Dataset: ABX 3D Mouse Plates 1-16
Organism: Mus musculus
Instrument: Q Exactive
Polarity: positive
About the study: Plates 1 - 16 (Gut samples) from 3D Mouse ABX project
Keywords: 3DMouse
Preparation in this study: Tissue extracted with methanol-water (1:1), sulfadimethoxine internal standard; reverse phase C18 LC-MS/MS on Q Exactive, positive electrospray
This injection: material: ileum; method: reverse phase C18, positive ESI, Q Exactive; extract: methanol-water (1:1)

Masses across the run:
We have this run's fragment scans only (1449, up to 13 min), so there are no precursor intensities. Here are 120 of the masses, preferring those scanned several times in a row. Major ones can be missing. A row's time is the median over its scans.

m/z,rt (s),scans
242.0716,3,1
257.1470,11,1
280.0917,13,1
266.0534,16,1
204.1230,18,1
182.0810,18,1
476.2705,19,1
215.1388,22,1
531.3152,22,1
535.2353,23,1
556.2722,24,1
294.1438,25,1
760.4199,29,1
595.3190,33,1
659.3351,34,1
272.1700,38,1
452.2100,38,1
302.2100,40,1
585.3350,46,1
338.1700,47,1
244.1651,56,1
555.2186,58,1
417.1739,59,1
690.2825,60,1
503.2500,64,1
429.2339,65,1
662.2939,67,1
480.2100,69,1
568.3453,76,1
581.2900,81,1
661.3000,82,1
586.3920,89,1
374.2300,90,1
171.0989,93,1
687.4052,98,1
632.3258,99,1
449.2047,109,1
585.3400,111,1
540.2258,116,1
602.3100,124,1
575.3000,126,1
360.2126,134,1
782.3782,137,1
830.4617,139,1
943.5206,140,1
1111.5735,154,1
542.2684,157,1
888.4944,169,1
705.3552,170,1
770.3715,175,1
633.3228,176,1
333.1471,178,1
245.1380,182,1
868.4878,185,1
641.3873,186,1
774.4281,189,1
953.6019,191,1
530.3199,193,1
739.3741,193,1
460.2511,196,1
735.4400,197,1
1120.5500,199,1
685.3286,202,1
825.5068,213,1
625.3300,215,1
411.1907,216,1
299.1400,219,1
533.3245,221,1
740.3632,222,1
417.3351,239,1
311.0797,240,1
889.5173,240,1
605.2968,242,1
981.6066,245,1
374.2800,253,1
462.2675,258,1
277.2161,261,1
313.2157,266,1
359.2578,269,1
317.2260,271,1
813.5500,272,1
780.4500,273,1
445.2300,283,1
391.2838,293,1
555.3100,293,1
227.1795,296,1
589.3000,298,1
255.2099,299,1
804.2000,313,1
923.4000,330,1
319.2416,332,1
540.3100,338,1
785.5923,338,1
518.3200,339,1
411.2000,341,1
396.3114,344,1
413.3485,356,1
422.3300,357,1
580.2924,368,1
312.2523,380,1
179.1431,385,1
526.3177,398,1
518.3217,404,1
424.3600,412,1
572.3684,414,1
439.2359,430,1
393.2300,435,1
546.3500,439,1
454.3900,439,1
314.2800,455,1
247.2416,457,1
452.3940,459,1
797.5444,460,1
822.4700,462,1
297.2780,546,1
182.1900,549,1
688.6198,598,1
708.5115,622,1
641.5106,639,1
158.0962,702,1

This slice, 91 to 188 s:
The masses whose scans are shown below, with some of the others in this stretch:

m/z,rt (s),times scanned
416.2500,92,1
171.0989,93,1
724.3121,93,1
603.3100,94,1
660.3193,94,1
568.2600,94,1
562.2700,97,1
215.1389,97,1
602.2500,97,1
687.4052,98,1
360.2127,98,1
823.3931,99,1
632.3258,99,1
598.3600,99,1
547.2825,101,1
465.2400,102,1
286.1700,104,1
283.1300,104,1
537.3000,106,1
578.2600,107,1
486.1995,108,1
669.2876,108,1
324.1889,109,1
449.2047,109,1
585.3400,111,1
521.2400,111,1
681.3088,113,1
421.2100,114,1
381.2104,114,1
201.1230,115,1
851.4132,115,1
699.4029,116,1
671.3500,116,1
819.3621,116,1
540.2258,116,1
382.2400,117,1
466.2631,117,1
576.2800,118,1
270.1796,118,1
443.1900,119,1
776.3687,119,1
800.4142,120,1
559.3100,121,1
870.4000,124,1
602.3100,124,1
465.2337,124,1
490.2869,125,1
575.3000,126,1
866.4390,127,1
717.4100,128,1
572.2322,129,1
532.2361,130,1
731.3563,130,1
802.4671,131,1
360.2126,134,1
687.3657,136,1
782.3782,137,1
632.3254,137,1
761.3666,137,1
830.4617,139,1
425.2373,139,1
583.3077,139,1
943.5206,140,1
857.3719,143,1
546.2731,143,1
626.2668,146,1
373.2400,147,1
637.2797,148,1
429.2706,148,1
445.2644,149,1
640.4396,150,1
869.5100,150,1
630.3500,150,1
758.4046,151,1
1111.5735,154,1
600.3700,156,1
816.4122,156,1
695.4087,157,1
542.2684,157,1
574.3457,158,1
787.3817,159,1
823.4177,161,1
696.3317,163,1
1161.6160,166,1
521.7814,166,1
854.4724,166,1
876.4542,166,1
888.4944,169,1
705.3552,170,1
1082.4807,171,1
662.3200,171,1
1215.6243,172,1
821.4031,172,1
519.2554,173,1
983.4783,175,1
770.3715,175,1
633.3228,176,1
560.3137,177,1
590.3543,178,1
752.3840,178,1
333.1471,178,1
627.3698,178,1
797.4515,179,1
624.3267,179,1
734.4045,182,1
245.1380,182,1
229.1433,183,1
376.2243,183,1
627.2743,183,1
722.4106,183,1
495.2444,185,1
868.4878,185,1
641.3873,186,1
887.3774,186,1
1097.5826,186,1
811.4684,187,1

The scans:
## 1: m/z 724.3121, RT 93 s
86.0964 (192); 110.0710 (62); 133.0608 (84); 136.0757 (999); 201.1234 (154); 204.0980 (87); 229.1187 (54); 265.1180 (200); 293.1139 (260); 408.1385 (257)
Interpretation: Ion C31H46N7O13+, likely [M+H]+ of C31H45N7O13; structure open. Class: Polypeptides.
Peaks:
  m/z 86.0964 C5H12N+
  m/z 110.0710 C5H8N3+
  m/z 133.0608 C4H9N2O3+
  m/z 136.0757 C8H10NO+
  m/z 201.1234 C9H17N2O3+
  m/z 204.0980 C7H14N3O4+
  m/z 265.1180 C13H17N2O4+

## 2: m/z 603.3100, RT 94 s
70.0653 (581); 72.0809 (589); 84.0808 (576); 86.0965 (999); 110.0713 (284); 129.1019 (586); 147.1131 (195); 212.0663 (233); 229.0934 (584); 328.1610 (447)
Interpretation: Fragments with one fitting formula: 147.1131 C6H15N2O2+, 110.0713 C5H8N3+, 86.0965 C5H12N+, 84.0808 C5H10N+, 72.0809 C4H10N+, 70.0653 C4H8N+. Often a marker: 110.0713 (histidine immonium), 84.0808 (lysine or pipecolate immonium), 70.0653 (proline immonium); isomers are possible. Formula: undetermined. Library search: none.

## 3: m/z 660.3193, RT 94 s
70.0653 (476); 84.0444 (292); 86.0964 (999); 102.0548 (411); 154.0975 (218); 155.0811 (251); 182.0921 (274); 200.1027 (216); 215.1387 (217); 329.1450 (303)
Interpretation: Ion C27H46N7O12+, likely [M+H]+ of C27H45N7O12; structure open.
Peaks:
  m/z 70.0653 C4H8N+
  m/z 84.0444 C4H6NO+
  m/z 86.0964 C5H12N+
  m/z 102.0548 C4H8NO2+
  m/z 154.0975 C7H12N3O+
  m/z 155.0811 C7H11N2O2+
  m/z 182.0921 C8H12N3O2+
  m/z 200.1027 C8H14N3O3+
  m/z 215.1387 C10H19N2O3+

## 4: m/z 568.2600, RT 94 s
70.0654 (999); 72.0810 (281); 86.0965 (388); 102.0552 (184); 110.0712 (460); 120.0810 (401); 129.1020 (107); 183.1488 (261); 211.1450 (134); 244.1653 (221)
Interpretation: Best ion formula, uncertain: C25H38N5O10+. This spectrum alone may not be enough to confirm it.
Peaks:
  m/z 70.0654 C4H8N+
  m/z 72.0810 C4H10N+
  m/z 86.0965 C5H12N+
  m/z 102.0552 C4H8NO2+
  m/z 110.0712 C5H8N3+
  m/z 120.0810 C8H10N+
  m/z 183.1488 C10H19N2O+
  m/z 211.1450 C11H19N2O2+
  m/z 244.1653 C11H22N3O3+

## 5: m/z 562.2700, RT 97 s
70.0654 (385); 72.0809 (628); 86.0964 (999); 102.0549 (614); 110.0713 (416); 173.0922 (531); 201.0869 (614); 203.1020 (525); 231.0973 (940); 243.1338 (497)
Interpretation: Ion C23H40N5O11+, likely [M+H]+ of C23H39N5O11; structure open.
Peaks:
  m/z 70.0654 C4H8N+
  m/z 72.0809 C4H10N+
  m/z 86.0964 C5H12N+
  m/z 102.0549 C4H8NO2+
  m/z 110.0713 C5H8N3+
  m/z 173.0922 C7H13N2O3+
  m/z 201.0869 C8H13N2O4+
  m/z 203.1020 C8H15N2O4+
  m/z 231.0973 C9H15N2O5+
  m/z 243.1338 C11H19N2O4+

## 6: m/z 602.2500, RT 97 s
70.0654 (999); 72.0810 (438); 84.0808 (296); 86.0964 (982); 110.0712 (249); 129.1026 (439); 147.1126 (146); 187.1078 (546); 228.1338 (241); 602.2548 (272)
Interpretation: Fragments with one fitting formula: 147.1126 C6H15N2O2+, 110.0712 C5H8N3+, 86.0964 C5H12N+, 84.0808 C5H10N+, 72.0810 C4H10N+, 70.0654 C4H8N+. Often a marker: 110.0712 (histidine immonium), 84.0808 (lysine or pipecolate immonium), 70.0654 (proline immonium); isomers are possible. Ranked ion formulas (unconfirmed): C21H40N5O15+ 0.11. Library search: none.

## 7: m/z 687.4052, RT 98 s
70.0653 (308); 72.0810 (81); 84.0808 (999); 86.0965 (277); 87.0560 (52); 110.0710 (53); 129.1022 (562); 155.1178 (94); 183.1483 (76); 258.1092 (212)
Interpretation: Fragments with one fitting formula: 155.1178 C8H15N2O+, 110.0710 C5H8N3+, 87.0560 C3H7N2O+, 86.0965 C5H12N+, 84.0808 C5H10N+, 72.0810 C4H10N+, 70.0653 C4H8N+. Often a marker: 86.0965 (leucine or isoleucine immonium), 84.0808 (lysine or pipecolate immonium), 70.0653 (proline immonium); isomers are possible. Ranked ion formulas (unconfirmed): C34H59N2O12+ 0.23. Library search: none.

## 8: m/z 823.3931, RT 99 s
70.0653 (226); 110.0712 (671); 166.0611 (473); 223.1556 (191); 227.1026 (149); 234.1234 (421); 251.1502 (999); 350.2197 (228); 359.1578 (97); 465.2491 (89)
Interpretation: Fragments with one fitting formula: 110.0712 C5H8N3+, 70.0653 C4H8N+. Often a marker: 110.0712 (histidine immonium), 70.0653 (proline immonium); isomers are possible. Formula: undetermined. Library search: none.

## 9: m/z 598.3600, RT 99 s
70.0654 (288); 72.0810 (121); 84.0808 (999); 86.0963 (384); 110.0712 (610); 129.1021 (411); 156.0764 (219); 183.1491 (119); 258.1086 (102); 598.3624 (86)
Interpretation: Fragments with one fitting formula: 156.0764 C6H10N3O2+, 110.0712 C5H8N3+, 86.0963 C5H12N+, 84.0808 C5H10N+, 72.0810 C4H10N+, 70.0654 C4H8N+. Often a marker: 110.0712 (histidine immonium), 86.0963 (leucine or isoleucine immonium), 84.0808 (lysine or pipecolate immonium); isomers are possible. Formula: undetermined. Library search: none.

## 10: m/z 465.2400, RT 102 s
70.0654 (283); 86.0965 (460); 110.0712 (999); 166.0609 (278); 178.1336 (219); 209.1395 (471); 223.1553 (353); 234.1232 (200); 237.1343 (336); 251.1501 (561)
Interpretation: Fragments with one fitting formula: 110.0712 C5H8N3+, 86.0965 C5H12N+, 70.0654 C4H8N+. Often a marker: 110.0712 (histidine immonium), 86.0965 (leucine or isoleucine immonium), 70.0654 (proline immonium); isomers are possible. Formula: undetermined. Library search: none.

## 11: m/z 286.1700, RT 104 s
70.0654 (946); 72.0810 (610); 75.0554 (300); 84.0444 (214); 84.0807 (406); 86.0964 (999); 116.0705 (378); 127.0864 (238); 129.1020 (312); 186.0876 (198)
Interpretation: Fragments with one fitting formula: 127.0864 C6H11N2O+, 86.0964 C5H12N+, 84.0807 C5H10N+, 84.0444 C4H6NO+, 75.0554 C2H7N2O+, 72.0810 C4H10N+, 70.0654 C4H8N+. Often a marker: 86.0964 (leucine or isoleucine immonium), 84.0807 (lysine or pipecolate immonium), 84.0444 (glutamate or glutamine fragment); isomers are possible. Formula: undetermined. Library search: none.

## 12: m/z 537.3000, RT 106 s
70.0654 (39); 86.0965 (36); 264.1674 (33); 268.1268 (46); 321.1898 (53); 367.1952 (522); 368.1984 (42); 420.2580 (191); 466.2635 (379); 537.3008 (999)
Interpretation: Ion C23H42N6NaO7+, likely [M+Na]+ of C23H42N6O7; structure open.
Peaks:
  m/z 70.0654 C4H8N+
  m/z 86.0965 C5H12N+
  m/z 268.1268 C10H19N3NaO4+
  m/z 420.2580 C19H35N5NaO4+ (C4H7NO3 lost)
  m/z 466.2635 C20H37N5NaO6+ (C3H5NO lost)
  m/z 537.3008 C23H42N6NaO7+ (precursor)

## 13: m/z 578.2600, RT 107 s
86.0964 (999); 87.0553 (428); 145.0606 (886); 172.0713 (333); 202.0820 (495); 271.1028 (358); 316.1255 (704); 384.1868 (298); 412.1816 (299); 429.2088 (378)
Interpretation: Ion C22H40N7O9S+, likely [M+H]+ of C22H39N7O9S; structure open. Class: Polypeptides.
Peaks:
  m/z 86.0964 C5H12N+
  m/z 87.0553 C3H7N2O+
  m/z 145.0606 C5H9N2O3+
  m/z 172.0713 C6H10N3O3+
  m/z 202.0820 C7H12N3O4+
  m/z 316.1255 C11H18N5O6+
  m/z 429.2088 C17H29N6O7+ (C5H11NO2S lost)

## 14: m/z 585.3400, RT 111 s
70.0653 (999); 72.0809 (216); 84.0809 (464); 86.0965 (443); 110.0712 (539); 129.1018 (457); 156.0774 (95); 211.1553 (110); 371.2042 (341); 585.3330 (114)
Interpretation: Fragments with one fitting formula: 110.0712 C5H8N3+, 86.0965 C5H12N+, 84.0809 C5H10N+, 72.0809 C4H10N+, 70.0653 C4H8N+. Often a marker: 110.0712 (histidine immonium), 86.0965 (leucine or isoleucine immonium), 84.0809 (lysine or pipecolate immonium); isomers are possible. Formula: undetermined. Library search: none.

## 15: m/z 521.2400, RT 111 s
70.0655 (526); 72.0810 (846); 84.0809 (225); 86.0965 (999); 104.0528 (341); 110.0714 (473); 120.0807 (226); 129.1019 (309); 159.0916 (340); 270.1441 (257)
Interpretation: Fragments with one fitting formula: 159.0916 C10H11N2+, 120.0807 C8H10N+, 110.0714 C5H8N3+, 86.0965 C5H12N+, 84.0809 C5H10N+, 72.0810 C4H10N+, 70.0655 C4H8N+. Often a marker: 159.0916 (tryptophan immonium), 120.0807 (phenylalanine immonium), 110.0714 (histidine immonium); isomers are possible. Formula: undetermined. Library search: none.

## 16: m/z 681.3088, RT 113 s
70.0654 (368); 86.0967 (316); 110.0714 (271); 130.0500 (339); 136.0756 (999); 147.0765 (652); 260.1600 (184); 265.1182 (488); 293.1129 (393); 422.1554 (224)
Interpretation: Ion C30H45N6O12+, likely [M+H]+ of C30H44N6O12; structure open.
Peaks:
  m/z 70.0654 C4H8N+
  m/z 86.0967 C5H12N+
  m/z 110.0714 C5H8N3+
  m/z 130.0500 C5H8NO3+
  m/z 136.0756 C8H10NO+
  m/z 147.0765 C5H11N2O3+
  m/z 260.1600 C11H22N3O4+
  m/z 265.1182 C13H17N2O4+
  m/z 293.1129 C14H17N2O5+
  m/z 422.1554 C19H24N3O8+

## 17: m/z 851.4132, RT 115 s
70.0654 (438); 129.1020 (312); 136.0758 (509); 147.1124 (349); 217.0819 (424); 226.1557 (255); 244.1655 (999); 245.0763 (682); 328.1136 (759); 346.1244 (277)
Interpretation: Best ion formula, uncertain: C36H60N8NaO14+. Another ion of the same compound would help confirm this.
Peaks:
  m/z 70.0654 C4H8N+
  m/z 136.0758 C8H10NO+
  m/z 147.1124 C6H15N2O2+
  m/z 217.0819 C8H13N2O5+
  m/z 244.1655 C11H22N3O3+

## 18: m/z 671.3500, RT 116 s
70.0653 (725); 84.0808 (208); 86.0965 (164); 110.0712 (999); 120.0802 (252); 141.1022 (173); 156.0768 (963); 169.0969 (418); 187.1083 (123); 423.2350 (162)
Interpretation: Ion C32H47N8O8+, likely [M+H]+ of C32H46N8O8; structure open.
Possible structures for C32H46N8O8 [M+H]+ (probability):
  CC(NC(=O)C1CCCN1C(=O)C(Cc1ccccc1)NC(=O)C(N)C(C)O)C(=O)NC(C(=O)NC(Cc1cnc[nH]1)C(=O)O)C(C)C (in silico), p=11%
  CC(NC(=O)C1CCCN1C(=O)C(NC(=O)C(N)Cc1ccccc1)C(C)O)C(=O)NC(C(=O)NC(Cc1cnc[nH]1)C(=O)O)C(C)C (in silico), p=4%
  other, p=85%
Peaks:
  m/z 70.0653 C4H8N+
  m/z 84.0808 C5H10N+
  m/z 86.0965 C5H12N+
  m/z 110.0712 C5H8N3+
  m/z 120.0802 C8H10N+
  m/z 141.1022 C7H13N2O+
  m/z 156.0768 C6H10N3O2+
  m/z 169.0969 C8H13N2O2+
  m/z 187.1083 C8H15N2O3+
  m/z 423.2350 C19H31N6O5+

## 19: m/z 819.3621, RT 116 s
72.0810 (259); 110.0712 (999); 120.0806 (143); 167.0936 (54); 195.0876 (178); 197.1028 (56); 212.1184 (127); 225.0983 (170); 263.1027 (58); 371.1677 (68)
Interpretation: Fragments with one fitting formula: 120.0806 C8H10N+, 110.0712 C5H8N3+, 72.0810 C4H10N+. Often a marker: 110.0712 (histidine immonium); isomers are possible. Formula: undetermined. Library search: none.

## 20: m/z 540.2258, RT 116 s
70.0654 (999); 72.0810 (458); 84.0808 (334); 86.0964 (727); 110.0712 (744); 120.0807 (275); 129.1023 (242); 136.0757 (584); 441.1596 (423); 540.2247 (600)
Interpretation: Best ion formula, uncertain: C21H35N5NaO10+. Another ion of the same compound would help confirm this.
Peaks:
  m/z 70.0654 C4H8N+
  m/z 72.0810 C4H10N+
  m/z 84.0808 C5H10N+
  m/z 86.0964 C5H12N+
  m/z 110.0712 C5H8N3+
  m/z 120.0807 C8H10N+
  m/z 136.0757 C8H10NO+
  m/z 540.2247 C21H35N5NaO10+ (precursor)

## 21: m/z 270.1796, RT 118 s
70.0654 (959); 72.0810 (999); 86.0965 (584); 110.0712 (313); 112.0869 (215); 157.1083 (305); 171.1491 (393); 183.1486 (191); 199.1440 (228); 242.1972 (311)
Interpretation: Fragments with one fitting formula: 171.1491 C9H19N2O+, 112.0869 C5H10N3+, 110.0712 C5H8N3+, 86.0965 C5H12N+, 72.0810 C4H10N+, 70.0654 C4H8N+. Often a marker: 110.0712 (histidine immonium), 86.0965 (leucine or isoleucine immonium), 70.0654 (proline immonium); isomers are possible. Formula: undetermined. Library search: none.

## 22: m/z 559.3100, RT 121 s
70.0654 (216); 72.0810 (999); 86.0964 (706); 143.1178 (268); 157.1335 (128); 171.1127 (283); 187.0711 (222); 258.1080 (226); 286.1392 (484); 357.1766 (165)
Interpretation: Ion C24H43N6O9+, likely [M+H]+ of C24H42N6O9; structure open.
Peaks:
  m/z 70.0654 C4H8N+
  m/z 72.0810 C4H10N+
  m/z 86.0964 C5H12N+
  m/z 143.1178 C7H15N2O+
  m/z 157.1335 C8H17N2O+
  m/z 171.1127 C8H15N2O2+
  m/z 187.0711 C7H11N2O4+
  m/z 258.1080 C10H16N3O5+
  m/z 286.1392 C12H20N3O5+
  m/z 357.1766 C15H25N4O6+

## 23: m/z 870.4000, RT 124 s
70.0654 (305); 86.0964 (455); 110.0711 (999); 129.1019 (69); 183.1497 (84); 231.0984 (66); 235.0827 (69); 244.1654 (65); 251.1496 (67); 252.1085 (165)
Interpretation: Fragments with one fitting formula: 110.0711 C5H8N3+, 86.0964 C5H12N+, 70.0654 C4H8N+. Often a marker: 110.0711 (histidine immonium), 86.0964 (leucine or isoleucine immonium), 70.0654 (proline immonium); isomers are possible. Formula: undetermined. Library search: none.

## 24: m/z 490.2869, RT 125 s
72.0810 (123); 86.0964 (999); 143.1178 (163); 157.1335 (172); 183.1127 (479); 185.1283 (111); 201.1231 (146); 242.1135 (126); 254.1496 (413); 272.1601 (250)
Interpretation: Ion C21H40N5O8+, likely [M+H]+ of C21H39N5O8; structure open.
Peaks:
  m/z 72.0810 C4H10N+
  m/z 86.0964 C5H12N+
  m/z 143.1178 C7H15N2O+
  m/z 157.1335 C8H17N2O+
  m/z 183.1127 C9H15N2O2+
  m/z 185.1283 C9H17N2O2+
  m/z 201.1231 C9H17N2O3+
  m/z 242.1135 C10H16N3O4+
  m/z 254.1496 C12H20N3O3+
  m/z 272.1601 C12H22N3O4+

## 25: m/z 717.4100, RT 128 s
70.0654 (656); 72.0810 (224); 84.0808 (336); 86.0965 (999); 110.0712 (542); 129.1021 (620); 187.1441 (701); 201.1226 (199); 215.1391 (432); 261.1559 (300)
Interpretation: Fragments with one fitting formula: 110.0712 C5H8N3+, 86.0965 C5H12N+, 84.0808 C5H10N+, 72.0810 C4H10N+, 70.0654 C4H8N+. Often a marker: 110.0712 (histidine immonium), 86.0965 (leucine or isoleucine immonium), 84.0808 (lysine or pipecolate immonium); isomers are possible. Formula: undetermined. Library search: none.

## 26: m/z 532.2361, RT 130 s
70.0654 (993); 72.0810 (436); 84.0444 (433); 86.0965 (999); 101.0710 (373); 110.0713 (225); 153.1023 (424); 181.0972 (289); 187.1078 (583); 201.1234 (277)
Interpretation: Fragments with one fitting formula: 153.1023 C8H13N2O+, 110.0713 C5H8N3+, 101.0710 C4H9N2O+, 86.0965 C5H12N+, 84.0444 C4H6NO+, 72.0810 C4H10N+, 70.0654 C4H8N+. Often a marker: 110.0713 (histidine immonium), 86.0965 (leucine or isoleucine immonium), 84.0444 (glutamate or glutamine fragment); isomers are possible. Ranked ion formulas (unconfirmed): C19H38N3O14+ 0.11. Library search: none.

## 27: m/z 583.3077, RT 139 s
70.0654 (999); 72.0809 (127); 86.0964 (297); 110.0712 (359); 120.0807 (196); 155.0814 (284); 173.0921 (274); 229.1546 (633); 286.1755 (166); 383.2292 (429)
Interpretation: Best ion formula, uncertain: C26H43N6O9+. Another ion of the same compound would help confirm this.
Peaks:
  m/z 70.0654 C4H8N+
  m/z 72.0809 C4H10N+
  m/z 86.0964 C5H12N+
  m/z 110.0712 C5H8N3+
  m/z 120.0807 C8H10N+
  m/z 155.0814 C7H11N2O2+
  m/z 173.0921 C7H13N2O3+
  m/z 229.1546 C11H21N2O3+
  m/z 286.1755 C13H24N3O4+

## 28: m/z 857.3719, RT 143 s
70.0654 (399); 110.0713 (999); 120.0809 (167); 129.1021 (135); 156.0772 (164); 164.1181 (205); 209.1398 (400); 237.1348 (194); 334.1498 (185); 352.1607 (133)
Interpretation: Fragments with one fitting formula: 164.1181 C9H14N3+, 120.0809 C8H10N+, 110.0713 C5H8N3+, 70.0654 C4H8N+. Often a marker: 120.0809 (phenylalanine immonium), 110.0713 (histidine immonium), 70.0654 (proline immonium); isomers are possible. Formula: undetermined. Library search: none.

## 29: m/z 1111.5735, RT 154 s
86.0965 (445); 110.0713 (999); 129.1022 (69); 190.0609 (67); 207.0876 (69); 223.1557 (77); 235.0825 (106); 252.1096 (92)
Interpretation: Fragments with one fitting formula: 110.0713 C5H8N3+, 86.0965 C5H12N+. Often a marker: 110.0713 (histidine immonium), 86.0965 (leucine or isoleucine immonium); isomers are possible. Formula: undetermined. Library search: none.

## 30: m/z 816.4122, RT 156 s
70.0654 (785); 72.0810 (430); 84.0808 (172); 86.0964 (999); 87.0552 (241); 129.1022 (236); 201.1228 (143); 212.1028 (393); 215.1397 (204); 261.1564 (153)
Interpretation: Fragments with one fitting formula: 87.0552 C3H7N2O+, 86.0964 C5H12N+, 84.0808 C5H10N+, 72.0810 C4H10N+, 70.0654 C4H8N+. Often a marker: 86.0964 (leucine or isoleucine immonium), 84.0808 (lysine or pipecolate immonium), 70.0654 (proline immonium); isomers are possible. Formula: undetermined. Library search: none.

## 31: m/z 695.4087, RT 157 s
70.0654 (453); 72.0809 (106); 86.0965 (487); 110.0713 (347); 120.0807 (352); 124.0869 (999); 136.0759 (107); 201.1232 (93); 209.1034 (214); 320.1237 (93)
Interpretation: Fragments with one fitting formula: 136.0759 C8H10NO+, 124.0869 C6H10N3+, 120.0807 C8H10N+, 110.0713 C5H8N3+, 86.0965 C5H12N+, 72.0809 C4H10N+, 70.0654 C4H8N+. Often a marker: 120.0807 (phenylalanine immonium), 110.0713 (histidine immonium), 86.0965 (leucine or isoleucine immonium); isomers are possible. Formula: undetermined. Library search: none.

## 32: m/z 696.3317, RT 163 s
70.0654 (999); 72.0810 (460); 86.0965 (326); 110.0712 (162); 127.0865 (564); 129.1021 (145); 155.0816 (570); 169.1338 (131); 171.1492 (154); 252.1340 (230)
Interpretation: Best ion formula, uncertain: C34H46N7O9+. Another ion of the same compound would help confirm this.
Peaks:
  m/z 70.0654 C4H8N+
  m/z 72.0810 C4H10N+
  m/z 86.0965 C5H12N+
  m/z 110.0712 C5H8N3+
  m/z 127.0865 C6H11N2O+
  m/z 155.0816 C7H11N2O2+
  m/z 169.1338 C9H17N2O+
  m/z 171.1492 C9H19N2O+
  m/z 252.1340 C12H18N3O3+

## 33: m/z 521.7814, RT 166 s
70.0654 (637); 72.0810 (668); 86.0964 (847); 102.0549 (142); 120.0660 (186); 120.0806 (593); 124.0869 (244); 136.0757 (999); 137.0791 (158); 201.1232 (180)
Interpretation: Fragments with one fitting formula: 136.0757 C8H10NO+, 124.0869 C6H10N3+, 120.0806 C8H10N+, 120.0660 C4H10NO3+, 102.0549 C4H8NO2+, 86.0964 C5H12N+, 72.0810 C4H10N+, 70.0654 C4H8N+. Often a marker: 136.0757 (tyrosine immonium), 120.0806 (phenylalanine immonium), 86.0964 (leucine or isoleucine immonium); isomers are possible. Formula: undetermined. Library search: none.

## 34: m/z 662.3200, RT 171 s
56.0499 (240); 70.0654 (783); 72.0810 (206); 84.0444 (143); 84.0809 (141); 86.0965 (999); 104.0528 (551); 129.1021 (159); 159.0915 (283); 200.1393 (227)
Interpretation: Fragments with one fitting formula: 159.0915 C10H11N2+, 86.0965 C5H12N+, 84.0809 C5H10N+, 84.0444 C4H6NO+, 72.0810 C4H10N+, 70.0654 C4H8N+, 56.0499 C3H6N+. Often a marker: 159.0915 (tryptophan immonium), 86.0965 (leucine or isoleucine immonium), 70.0654 (proline immonium); isomers are possible. Formula: undetermined. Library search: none.

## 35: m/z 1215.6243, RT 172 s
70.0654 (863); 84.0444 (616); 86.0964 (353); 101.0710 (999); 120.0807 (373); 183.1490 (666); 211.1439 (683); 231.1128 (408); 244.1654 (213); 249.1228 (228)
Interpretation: Fragments with one fitting formula: 120.0807 C8H10N+, 101.0710 C4H9N2O+, 86.0964 C5H12N+, 84.0444 C4H6NO+, 70.0654 C4H8N+. Often a marker: 120.0807 (phenylalanine immonium), 86.0964 (leucine or isoleucine immonium), 84.0444 (glutamate or glutamine fragment); isomers are possible. Formula: undetermined. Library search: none.

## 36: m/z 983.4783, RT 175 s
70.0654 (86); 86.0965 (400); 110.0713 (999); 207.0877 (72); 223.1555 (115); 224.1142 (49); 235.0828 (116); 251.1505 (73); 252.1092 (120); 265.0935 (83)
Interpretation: Fragments with one fitting formula: 110.0713 C5H8N3+, 86.0965 C5H12N+, 70.0654 C4H8N+. Often a marker: 110.0713 (histidine immonium), 86.0965 (leucine or isoleucine immonium); isomers are possible. Formula: undetermined. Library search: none.

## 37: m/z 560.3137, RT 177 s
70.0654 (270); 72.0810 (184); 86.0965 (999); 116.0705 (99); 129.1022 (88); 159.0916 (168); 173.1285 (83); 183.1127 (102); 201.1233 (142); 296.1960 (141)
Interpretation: Ion C25H46N5O7S+, likely [M+H]+ of C25H45N5O7S; structure open. Class: Carboxylic acids and derivatives.
Peaks:
  m/z 70.0654 C4H8N+
  m/z 72.0810 C4H10N+
  m/z 86.0965 C5H12N+
  m/z 116.0705 C5H10NO2+
  m/z 159.0916 C10H11N2+
  m/z 173.1285 C8H17N2O2+
  m/z 183.1127 C9H15N2O2+
  m/z 201.1233 C9H17N2O3+
  m/z 296.1960 C15H26N3O3+

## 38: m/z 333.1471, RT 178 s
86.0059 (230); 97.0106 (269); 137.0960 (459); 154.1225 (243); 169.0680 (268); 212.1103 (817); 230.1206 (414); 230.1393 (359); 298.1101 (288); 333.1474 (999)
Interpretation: Ion C14H25N2O5S+, likely [M+H]+ of C14H24N2O5S; structure open. Class: Carboxylic acids and derivatives.
Possible structures for C14H24N2O5S [M+H]+ (probability):
  O=C(O)CCCCCCCC1NC(C(=O)NCC(=O)O)CS1 (in silico), p=17%
  other, p=83%
Peaks:
  m/z 86.0059 C3H4NS+
  m/z 97.0106 C5H5S+
  m/z 137.0960 C9H13O+ (C5H12N2O4S lost)
  m/z 154.1225 C9H16NO+ (C5H9NO4S lost)
  m/z 169.0680 C9H13OS+ (C5H12N2O4 lost)
  m/z 212.1103 C11H18NOS+ (C3H7NO4 lost)
  m/z 230.1206 C11H20NO2S+ (C3H5NO3 lost)
  m/z 230.1393 C11H20NO4+ (C3H5NOS lost)
  m/z 298.1101 C14H20NO4S+ (H2O + NH3 lost)
  m/z 333.1474 C14H25N2O5S+ (precursor)

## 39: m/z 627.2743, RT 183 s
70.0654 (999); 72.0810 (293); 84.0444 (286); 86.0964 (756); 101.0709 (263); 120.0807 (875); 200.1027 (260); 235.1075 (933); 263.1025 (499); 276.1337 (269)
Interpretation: Fragments with one fitting formula: 120.0807 C8H10N+, 101.0709 C4H9N2O+, 86.0964 C5H12N+, 84.0444 C4H6NO+, 72.0810 C4H10N+, 70.0654 C4H8N+. Often a marker: 120.0807 (phenylalanine immonium), 86.0964 (leucine or isoleucine immonium), 84.0444 (glutamate or glutamine fragment); isomers are possible. Formula: undetermined. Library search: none.

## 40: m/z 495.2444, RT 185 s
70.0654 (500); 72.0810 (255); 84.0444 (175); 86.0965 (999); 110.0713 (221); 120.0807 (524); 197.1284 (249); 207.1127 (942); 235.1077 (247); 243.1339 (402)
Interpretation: Ion C23H35N4O8+, likely [M+H]+ of C23H34N4O8; structure open. Class: Polypeptides.
Possible structures for C23H34N4O8 [M+H]+ (probability):
  CC(C)CC(NC(=O)C(CCC(=O)O)NC(=O)C(Cc1ccccc1)NC(=O)C(N)CO)C(=O)O (in silico), p=12%
  CCC(C)C(NC(=O)C(CCC(=O)O)NC(=O)C(Cc1ccccc1)NC(=O)C(N)CO)C(=O)O (in silico), p=5%
  other, p=83%
Peaks:
  m/z 70.0654 C4H8N+
  m/z 72.0810 C4H10N+
  m/z 84.0444 C4H6NO+
  m/z 86.0965 C5H12N+
  m/z 110.0713 C5H8N3+
  m/z 120.0807 C8H10N+
  m/z 197.1284 C10H17N2O2+
  m/z 207.1127 C11H15N2O2+
  m/z 235.1077 C12H15N2O3+
  m/z 243.1339 C11H19N2O4+

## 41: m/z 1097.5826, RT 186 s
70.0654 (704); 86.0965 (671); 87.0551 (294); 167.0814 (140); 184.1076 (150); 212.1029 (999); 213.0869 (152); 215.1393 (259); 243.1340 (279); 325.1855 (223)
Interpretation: Best ion formula, uncertain: C48H81N12O17+.
Peaks:
  m/z 70.0654 C4H8N+
  m/z 86.0965 C5H12N+
  m/z 87.0551 C3H7N2O+
  m/z 167.0814 C8H11N2O2+
  m/z 184.1076 C8H14N3O2+
  m/z 212.1029 C9H14N3O3+
  m/z 213.0869 C9H13N2O4+
  m/z 215.1393 C10H19N2O3+

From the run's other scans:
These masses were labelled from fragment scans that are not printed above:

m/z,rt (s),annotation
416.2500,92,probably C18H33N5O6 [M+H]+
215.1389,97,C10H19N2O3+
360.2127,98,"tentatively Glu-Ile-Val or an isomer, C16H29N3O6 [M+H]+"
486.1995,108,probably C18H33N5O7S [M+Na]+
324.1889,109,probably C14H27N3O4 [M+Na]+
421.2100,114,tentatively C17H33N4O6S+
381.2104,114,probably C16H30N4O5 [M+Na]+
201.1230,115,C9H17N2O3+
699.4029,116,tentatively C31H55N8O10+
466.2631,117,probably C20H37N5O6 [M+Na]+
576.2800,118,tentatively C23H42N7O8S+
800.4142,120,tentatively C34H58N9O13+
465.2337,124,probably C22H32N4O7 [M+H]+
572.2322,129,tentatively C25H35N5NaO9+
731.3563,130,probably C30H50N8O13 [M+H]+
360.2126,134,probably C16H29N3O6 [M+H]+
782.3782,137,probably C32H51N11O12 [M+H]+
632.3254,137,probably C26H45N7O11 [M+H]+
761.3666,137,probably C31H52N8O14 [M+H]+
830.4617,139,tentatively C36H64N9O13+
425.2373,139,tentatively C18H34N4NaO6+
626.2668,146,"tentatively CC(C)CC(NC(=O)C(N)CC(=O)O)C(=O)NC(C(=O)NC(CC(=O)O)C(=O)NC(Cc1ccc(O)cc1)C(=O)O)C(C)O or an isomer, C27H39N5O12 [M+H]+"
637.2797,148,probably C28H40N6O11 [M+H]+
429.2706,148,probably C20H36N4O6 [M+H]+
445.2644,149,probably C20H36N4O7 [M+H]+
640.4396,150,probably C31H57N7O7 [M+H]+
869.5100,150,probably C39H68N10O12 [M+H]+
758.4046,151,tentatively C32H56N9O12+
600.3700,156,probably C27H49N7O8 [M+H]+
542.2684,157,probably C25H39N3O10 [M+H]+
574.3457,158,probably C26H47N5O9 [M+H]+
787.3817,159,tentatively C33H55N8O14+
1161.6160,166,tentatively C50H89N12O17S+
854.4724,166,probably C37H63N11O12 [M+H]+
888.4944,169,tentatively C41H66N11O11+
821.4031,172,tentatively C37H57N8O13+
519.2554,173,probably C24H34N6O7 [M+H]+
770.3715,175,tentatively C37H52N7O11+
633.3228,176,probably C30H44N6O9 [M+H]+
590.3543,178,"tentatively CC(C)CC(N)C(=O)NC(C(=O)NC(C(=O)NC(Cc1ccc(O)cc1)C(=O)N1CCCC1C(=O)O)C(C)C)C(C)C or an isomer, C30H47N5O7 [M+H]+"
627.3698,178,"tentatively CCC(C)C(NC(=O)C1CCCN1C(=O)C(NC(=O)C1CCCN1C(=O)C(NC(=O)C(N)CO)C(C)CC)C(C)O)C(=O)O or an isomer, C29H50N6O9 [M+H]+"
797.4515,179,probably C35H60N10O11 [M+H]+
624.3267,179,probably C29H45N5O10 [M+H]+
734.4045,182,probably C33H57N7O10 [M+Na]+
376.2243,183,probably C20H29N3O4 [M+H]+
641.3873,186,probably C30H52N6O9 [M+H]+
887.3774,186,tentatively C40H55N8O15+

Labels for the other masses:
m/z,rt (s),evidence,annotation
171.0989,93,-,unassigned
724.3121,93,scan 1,probably C31H45N7O13 [M+H]+
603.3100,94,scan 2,unassigned
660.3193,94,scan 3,probably C27H45N7O12 [M+H]+
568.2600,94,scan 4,tentatively C25H38N5O10+
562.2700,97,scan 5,probably C23H39N5O11 [M+H]+
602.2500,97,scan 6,unassigned
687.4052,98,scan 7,unassigned
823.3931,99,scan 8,unassigned
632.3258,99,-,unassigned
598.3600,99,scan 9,unassigned
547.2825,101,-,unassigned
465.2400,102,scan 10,unassigned
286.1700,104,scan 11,unassigned
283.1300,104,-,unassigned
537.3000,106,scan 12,probably C23H42N6O7 [M+Na]+
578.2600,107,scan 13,probably C22H39N7O9S [M+H]+
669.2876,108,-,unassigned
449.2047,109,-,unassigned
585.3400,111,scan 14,unassigned
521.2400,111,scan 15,unassigned
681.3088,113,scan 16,probably C30H44N6O12 [M+H]+
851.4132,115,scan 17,tentatively C36H60N8NaO14+
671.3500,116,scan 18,probably C32H46N8O8 [M+H]+
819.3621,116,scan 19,unassigned
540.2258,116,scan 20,tentatively C21H35N5NaO10+
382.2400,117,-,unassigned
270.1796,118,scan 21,unassigned
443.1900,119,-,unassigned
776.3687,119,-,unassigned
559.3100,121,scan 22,probably C24H42N6O9 [M+H]+
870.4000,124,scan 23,unassigned
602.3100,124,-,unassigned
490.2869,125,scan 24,probably C21H39N5O8 [M+H]+
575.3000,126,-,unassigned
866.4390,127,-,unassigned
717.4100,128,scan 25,unassigned
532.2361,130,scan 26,unassigned
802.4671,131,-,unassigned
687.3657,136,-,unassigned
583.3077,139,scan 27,tentatively C26H43N6O9+
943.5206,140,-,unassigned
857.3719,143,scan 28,unassigned
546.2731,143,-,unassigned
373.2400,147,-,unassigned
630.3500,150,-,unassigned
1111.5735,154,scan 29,unassigned
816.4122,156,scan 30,unassigned
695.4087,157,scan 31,unassigned
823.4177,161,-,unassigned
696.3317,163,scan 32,tentatively C34H46N7O9+
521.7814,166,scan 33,unassigned
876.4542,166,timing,probably [M+Na]+ of the molecule that gives 854.4724 (C37H63N11O12)
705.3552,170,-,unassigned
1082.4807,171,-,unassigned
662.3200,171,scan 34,unassigned
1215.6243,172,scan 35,unassigned
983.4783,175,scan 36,unassigned
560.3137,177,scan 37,probably C25H45N5O7S [M+H]+
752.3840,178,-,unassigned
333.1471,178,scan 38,probably C14H24N2O5S [M+H]+
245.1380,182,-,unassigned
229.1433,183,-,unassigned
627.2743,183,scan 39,unassigned
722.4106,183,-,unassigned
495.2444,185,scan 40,probably C23H34N4O8 [M+H]+
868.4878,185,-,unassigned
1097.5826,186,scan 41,tentatively C48H81N12O17+
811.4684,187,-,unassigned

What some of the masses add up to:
- At 166 s, 2 masses probably come from one molecule, C37H63N11O12: 854.4724 [M+H]+ and 876.4542 [M+Na]+.